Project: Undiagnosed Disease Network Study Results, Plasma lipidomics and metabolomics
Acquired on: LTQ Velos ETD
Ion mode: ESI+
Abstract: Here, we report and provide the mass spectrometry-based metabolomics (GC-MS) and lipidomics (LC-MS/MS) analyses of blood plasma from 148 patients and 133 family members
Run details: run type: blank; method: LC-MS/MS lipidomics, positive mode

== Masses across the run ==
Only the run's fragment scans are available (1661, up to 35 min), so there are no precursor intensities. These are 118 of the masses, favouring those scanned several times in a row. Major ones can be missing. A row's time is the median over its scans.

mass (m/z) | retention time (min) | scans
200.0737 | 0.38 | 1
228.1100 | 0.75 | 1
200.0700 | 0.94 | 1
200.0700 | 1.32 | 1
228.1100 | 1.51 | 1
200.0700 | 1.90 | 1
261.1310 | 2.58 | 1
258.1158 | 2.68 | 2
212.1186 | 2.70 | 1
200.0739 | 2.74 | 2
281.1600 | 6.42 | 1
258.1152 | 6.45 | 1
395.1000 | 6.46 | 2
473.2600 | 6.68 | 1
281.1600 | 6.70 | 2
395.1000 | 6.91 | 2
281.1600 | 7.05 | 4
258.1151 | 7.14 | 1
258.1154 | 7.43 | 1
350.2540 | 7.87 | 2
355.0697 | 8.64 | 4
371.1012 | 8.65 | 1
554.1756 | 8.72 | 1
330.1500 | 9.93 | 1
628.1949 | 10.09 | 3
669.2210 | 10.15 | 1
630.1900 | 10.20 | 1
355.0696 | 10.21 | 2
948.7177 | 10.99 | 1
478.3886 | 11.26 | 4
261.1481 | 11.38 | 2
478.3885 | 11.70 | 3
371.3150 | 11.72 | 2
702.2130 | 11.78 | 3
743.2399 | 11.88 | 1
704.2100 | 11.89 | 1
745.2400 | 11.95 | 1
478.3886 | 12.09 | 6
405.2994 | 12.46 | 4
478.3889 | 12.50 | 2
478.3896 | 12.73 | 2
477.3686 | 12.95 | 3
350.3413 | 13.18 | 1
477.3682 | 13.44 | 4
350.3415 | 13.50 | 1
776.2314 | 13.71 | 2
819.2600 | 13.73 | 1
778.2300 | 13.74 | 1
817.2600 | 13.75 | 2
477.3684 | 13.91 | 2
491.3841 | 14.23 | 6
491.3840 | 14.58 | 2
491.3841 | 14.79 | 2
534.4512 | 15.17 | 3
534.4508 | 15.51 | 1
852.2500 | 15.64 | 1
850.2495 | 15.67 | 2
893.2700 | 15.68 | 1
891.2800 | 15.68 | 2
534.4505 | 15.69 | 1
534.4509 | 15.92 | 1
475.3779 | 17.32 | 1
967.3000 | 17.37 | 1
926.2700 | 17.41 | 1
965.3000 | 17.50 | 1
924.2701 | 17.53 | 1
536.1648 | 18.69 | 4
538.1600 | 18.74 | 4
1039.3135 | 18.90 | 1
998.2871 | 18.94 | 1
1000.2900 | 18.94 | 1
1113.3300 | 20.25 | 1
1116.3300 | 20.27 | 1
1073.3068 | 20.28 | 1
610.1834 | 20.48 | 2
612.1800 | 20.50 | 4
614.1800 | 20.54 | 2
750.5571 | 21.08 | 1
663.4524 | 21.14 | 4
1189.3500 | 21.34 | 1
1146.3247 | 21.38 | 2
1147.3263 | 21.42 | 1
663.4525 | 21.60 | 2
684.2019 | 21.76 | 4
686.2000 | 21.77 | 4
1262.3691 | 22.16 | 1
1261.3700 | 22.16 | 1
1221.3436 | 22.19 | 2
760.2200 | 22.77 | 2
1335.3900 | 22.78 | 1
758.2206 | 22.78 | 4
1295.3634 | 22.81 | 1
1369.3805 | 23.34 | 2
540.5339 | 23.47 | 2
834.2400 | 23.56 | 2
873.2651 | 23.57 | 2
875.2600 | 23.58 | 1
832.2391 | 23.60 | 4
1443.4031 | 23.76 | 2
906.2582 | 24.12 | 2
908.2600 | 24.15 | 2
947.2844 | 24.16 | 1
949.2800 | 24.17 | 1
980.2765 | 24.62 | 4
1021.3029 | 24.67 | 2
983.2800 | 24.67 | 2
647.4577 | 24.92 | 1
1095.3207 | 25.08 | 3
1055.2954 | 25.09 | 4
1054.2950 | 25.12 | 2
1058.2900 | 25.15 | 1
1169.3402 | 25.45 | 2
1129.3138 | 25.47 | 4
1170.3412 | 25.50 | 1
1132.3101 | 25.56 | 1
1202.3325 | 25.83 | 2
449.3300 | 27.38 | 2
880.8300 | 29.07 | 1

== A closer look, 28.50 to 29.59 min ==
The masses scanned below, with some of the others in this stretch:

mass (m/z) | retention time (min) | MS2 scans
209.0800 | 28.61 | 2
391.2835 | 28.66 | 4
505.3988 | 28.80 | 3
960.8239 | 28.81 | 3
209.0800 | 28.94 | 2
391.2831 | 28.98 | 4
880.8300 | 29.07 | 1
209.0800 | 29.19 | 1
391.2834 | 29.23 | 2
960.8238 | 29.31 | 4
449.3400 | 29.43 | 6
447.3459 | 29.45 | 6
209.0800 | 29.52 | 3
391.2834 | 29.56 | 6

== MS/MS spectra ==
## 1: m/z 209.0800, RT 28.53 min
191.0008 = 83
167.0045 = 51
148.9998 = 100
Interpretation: Probably not a sample metabolite as such: calcium adduct ion, CaC5H17N2O4+. A better scan would help confirm this. (p = 0.70)

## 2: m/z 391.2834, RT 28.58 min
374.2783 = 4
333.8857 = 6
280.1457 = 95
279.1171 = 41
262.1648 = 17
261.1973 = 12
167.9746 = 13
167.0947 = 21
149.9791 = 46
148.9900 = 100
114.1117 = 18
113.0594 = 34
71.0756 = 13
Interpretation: Tentative composition C24H39O4+. A better scan would help confirm this. Much of the strong signal is not assigned to this ion.

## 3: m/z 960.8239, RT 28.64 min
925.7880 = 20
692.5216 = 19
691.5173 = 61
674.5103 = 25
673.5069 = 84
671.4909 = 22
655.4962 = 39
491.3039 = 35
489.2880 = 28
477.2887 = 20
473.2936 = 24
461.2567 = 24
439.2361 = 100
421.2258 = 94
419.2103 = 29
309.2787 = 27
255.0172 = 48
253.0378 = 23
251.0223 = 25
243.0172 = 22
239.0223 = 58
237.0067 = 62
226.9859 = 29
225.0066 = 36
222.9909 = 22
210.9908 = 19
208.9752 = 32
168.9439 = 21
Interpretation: Tentative composition C57H111NNaO8+. This ion alone may not settle the call.

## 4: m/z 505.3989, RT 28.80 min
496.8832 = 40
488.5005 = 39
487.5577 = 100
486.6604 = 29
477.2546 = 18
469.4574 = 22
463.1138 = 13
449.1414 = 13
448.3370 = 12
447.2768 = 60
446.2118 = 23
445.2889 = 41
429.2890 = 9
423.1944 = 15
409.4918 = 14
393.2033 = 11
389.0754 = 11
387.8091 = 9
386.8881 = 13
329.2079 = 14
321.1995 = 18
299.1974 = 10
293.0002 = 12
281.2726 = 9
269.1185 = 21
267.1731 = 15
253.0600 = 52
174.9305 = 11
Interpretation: Tentative composition C30H53N2O4+. A better scan would help confirm this.

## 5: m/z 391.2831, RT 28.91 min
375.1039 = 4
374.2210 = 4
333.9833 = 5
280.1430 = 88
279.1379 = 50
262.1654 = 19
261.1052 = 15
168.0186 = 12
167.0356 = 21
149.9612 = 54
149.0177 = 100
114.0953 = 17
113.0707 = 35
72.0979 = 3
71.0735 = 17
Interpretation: Tentative composition C24H39O4+. A better scan would help confirm this. Much of the strong signal is not assigned to this ion.

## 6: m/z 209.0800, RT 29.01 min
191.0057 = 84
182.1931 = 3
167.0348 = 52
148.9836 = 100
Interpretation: Tentative composition C11H13O4+. Much of the strong signal is not assigned to this ion.

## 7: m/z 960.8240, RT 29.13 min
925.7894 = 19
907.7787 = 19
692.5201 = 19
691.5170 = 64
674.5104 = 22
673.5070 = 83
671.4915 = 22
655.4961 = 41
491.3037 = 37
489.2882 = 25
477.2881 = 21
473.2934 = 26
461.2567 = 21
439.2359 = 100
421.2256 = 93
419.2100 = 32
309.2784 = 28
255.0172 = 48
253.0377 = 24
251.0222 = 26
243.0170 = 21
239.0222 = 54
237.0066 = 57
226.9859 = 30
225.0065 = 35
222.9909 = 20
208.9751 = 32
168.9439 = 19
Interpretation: Tentative composition C57H111NNaO8+. This ion alone may not settle the call.

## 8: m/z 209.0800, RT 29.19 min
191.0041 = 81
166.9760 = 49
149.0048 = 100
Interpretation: The ion is C11H13O4+. A better scan would help confirm this. Much of the strong signal is not assigned to this ion.

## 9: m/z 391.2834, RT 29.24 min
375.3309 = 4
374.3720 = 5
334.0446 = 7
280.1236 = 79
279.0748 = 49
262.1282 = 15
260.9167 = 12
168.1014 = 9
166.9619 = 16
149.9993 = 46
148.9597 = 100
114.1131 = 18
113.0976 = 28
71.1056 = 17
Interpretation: Tentative composition C24H39O4+. A better scan would help confirm this. Much of the strong signal is not assigned to this ion.

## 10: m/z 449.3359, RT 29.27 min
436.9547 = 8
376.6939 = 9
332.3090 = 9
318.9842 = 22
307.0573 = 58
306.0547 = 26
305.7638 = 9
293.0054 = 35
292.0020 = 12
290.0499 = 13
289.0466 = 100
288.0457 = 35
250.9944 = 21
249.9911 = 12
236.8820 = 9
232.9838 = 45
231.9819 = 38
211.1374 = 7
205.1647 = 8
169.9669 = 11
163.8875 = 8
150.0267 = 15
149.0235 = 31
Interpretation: Tentative composition C26H45N2O4+. A better scan would help confirm this. Much of the strong signal is not assigned to this ion.

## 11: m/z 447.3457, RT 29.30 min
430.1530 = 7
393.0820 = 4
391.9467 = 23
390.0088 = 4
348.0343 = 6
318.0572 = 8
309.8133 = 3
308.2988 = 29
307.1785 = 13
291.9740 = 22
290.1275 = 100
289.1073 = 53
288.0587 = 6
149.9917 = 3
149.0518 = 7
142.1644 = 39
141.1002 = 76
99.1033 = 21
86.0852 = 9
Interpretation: Tentative composition C28H47O4+. A better scan would help confirm this. Much of the strong signal is not assigned to this ion.

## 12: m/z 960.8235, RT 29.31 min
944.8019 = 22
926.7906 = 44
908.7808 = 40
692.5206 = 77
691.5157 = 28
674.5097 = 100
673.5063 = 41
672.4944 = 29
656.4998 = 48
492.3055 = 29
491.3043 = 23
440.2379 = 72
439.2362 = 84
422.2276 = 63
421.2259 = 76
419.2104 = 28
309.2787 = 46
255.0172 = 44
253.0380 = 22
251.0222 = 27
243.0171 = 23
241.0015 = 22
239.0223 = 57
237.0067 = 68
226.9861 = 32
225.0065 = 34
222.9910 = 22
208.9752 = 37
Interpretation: Tentative composition C57H111NNaO8+. This ion alone may not settle the call.

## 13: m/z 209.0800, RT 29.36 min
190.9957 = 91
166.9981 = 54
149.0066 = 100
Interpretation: Tentative composition C11H13O4+. A better scan would help confirm this. Much of the strong signal is not assigned to this ion.

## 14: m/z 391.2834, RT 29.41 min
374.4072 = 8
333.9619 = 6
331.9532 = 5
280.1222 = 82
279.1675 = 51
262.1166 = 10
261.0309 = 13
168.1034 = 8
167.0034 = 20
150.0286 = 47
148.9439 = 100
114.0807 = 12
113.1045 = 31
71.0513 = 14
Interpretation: Tentative composition C24H39O4+. A better scan would help confirm this. Much of the strong signal is not assigned to this ion.

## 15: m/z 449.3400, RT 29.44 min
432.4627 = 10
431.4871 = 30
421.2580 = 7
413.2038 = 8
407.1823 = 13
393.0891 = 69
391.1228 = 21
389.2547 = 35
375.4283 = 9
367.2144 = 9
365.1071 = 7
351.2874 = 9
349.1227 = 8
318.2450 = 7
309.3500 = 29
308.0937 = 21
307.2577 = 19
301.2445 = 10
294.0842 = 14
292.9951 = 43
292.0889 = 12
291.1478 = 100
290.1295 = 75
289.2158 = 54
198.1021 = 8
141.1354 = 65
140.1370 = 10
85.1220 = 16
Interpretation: Tentative composition C26H45N2O4+. A better scan would help confirm this.

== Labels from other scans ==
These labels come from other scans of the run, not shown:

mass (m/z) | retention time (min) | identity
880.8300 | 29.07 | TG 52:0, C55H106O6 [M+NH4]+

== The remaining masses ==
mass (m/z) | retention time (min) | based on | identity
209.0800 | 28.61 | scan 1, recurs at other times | probably a calcium adduct ion (perhaps background, or a peak's tail)
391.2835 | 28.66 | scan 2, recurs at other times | tentatively C24H39O4+ (the spectrum may be mixed) (perhaps background, or a peak's tail)
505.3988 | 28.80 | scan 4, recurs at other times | tentatively C30H53N2O4+ (perhaps background, or a peak's tail)
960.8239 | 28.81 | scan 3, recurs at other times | tentatively C57H111NNaO8+ (perhaps background, or a peak's tail)
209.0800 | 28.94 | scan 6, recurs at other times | tentatively C11H13O4+ (the spectrum may be mixed) (perhaps background, or a peak's tail)
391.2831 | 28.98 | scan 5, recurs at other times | tentatively C24H39O4+ (the spectrum may be mixed) (perhaps background, or a peak's tail)
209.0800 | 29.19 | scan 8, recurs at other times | probably C11H13O4+ (the spectrum may be mixed) (perhaps background, or a peak's tail)
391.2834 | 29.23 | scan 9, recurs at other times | tentatively C24H39O4+ (the spectrum may be mixed) (perhaps background, or a peak's tail)
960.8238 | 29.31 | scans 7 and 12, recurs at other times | tentatively C57H111NNaO8+ (perhaps background, or a peak's tail)
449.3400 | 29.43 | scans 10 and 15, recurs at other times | tentatively C26H45N2O4+ (the spectrum may be mixed) (perhaps background, or a peak's tail)
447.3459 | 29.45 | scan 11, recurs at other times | tentatively C28H47O4+ (the spectrum may be mixed) (perhaps background, or a peak's tail)
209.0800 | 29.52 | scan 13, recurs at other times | tentatively C11H13O4+ (the spectrum may be mixed) (perhaps background, or a peak's tail)
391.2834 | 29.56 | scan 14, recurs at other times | tentatively C24H39O4+ (the spectrum may be mixed) (perhaps background, or a peak's tail)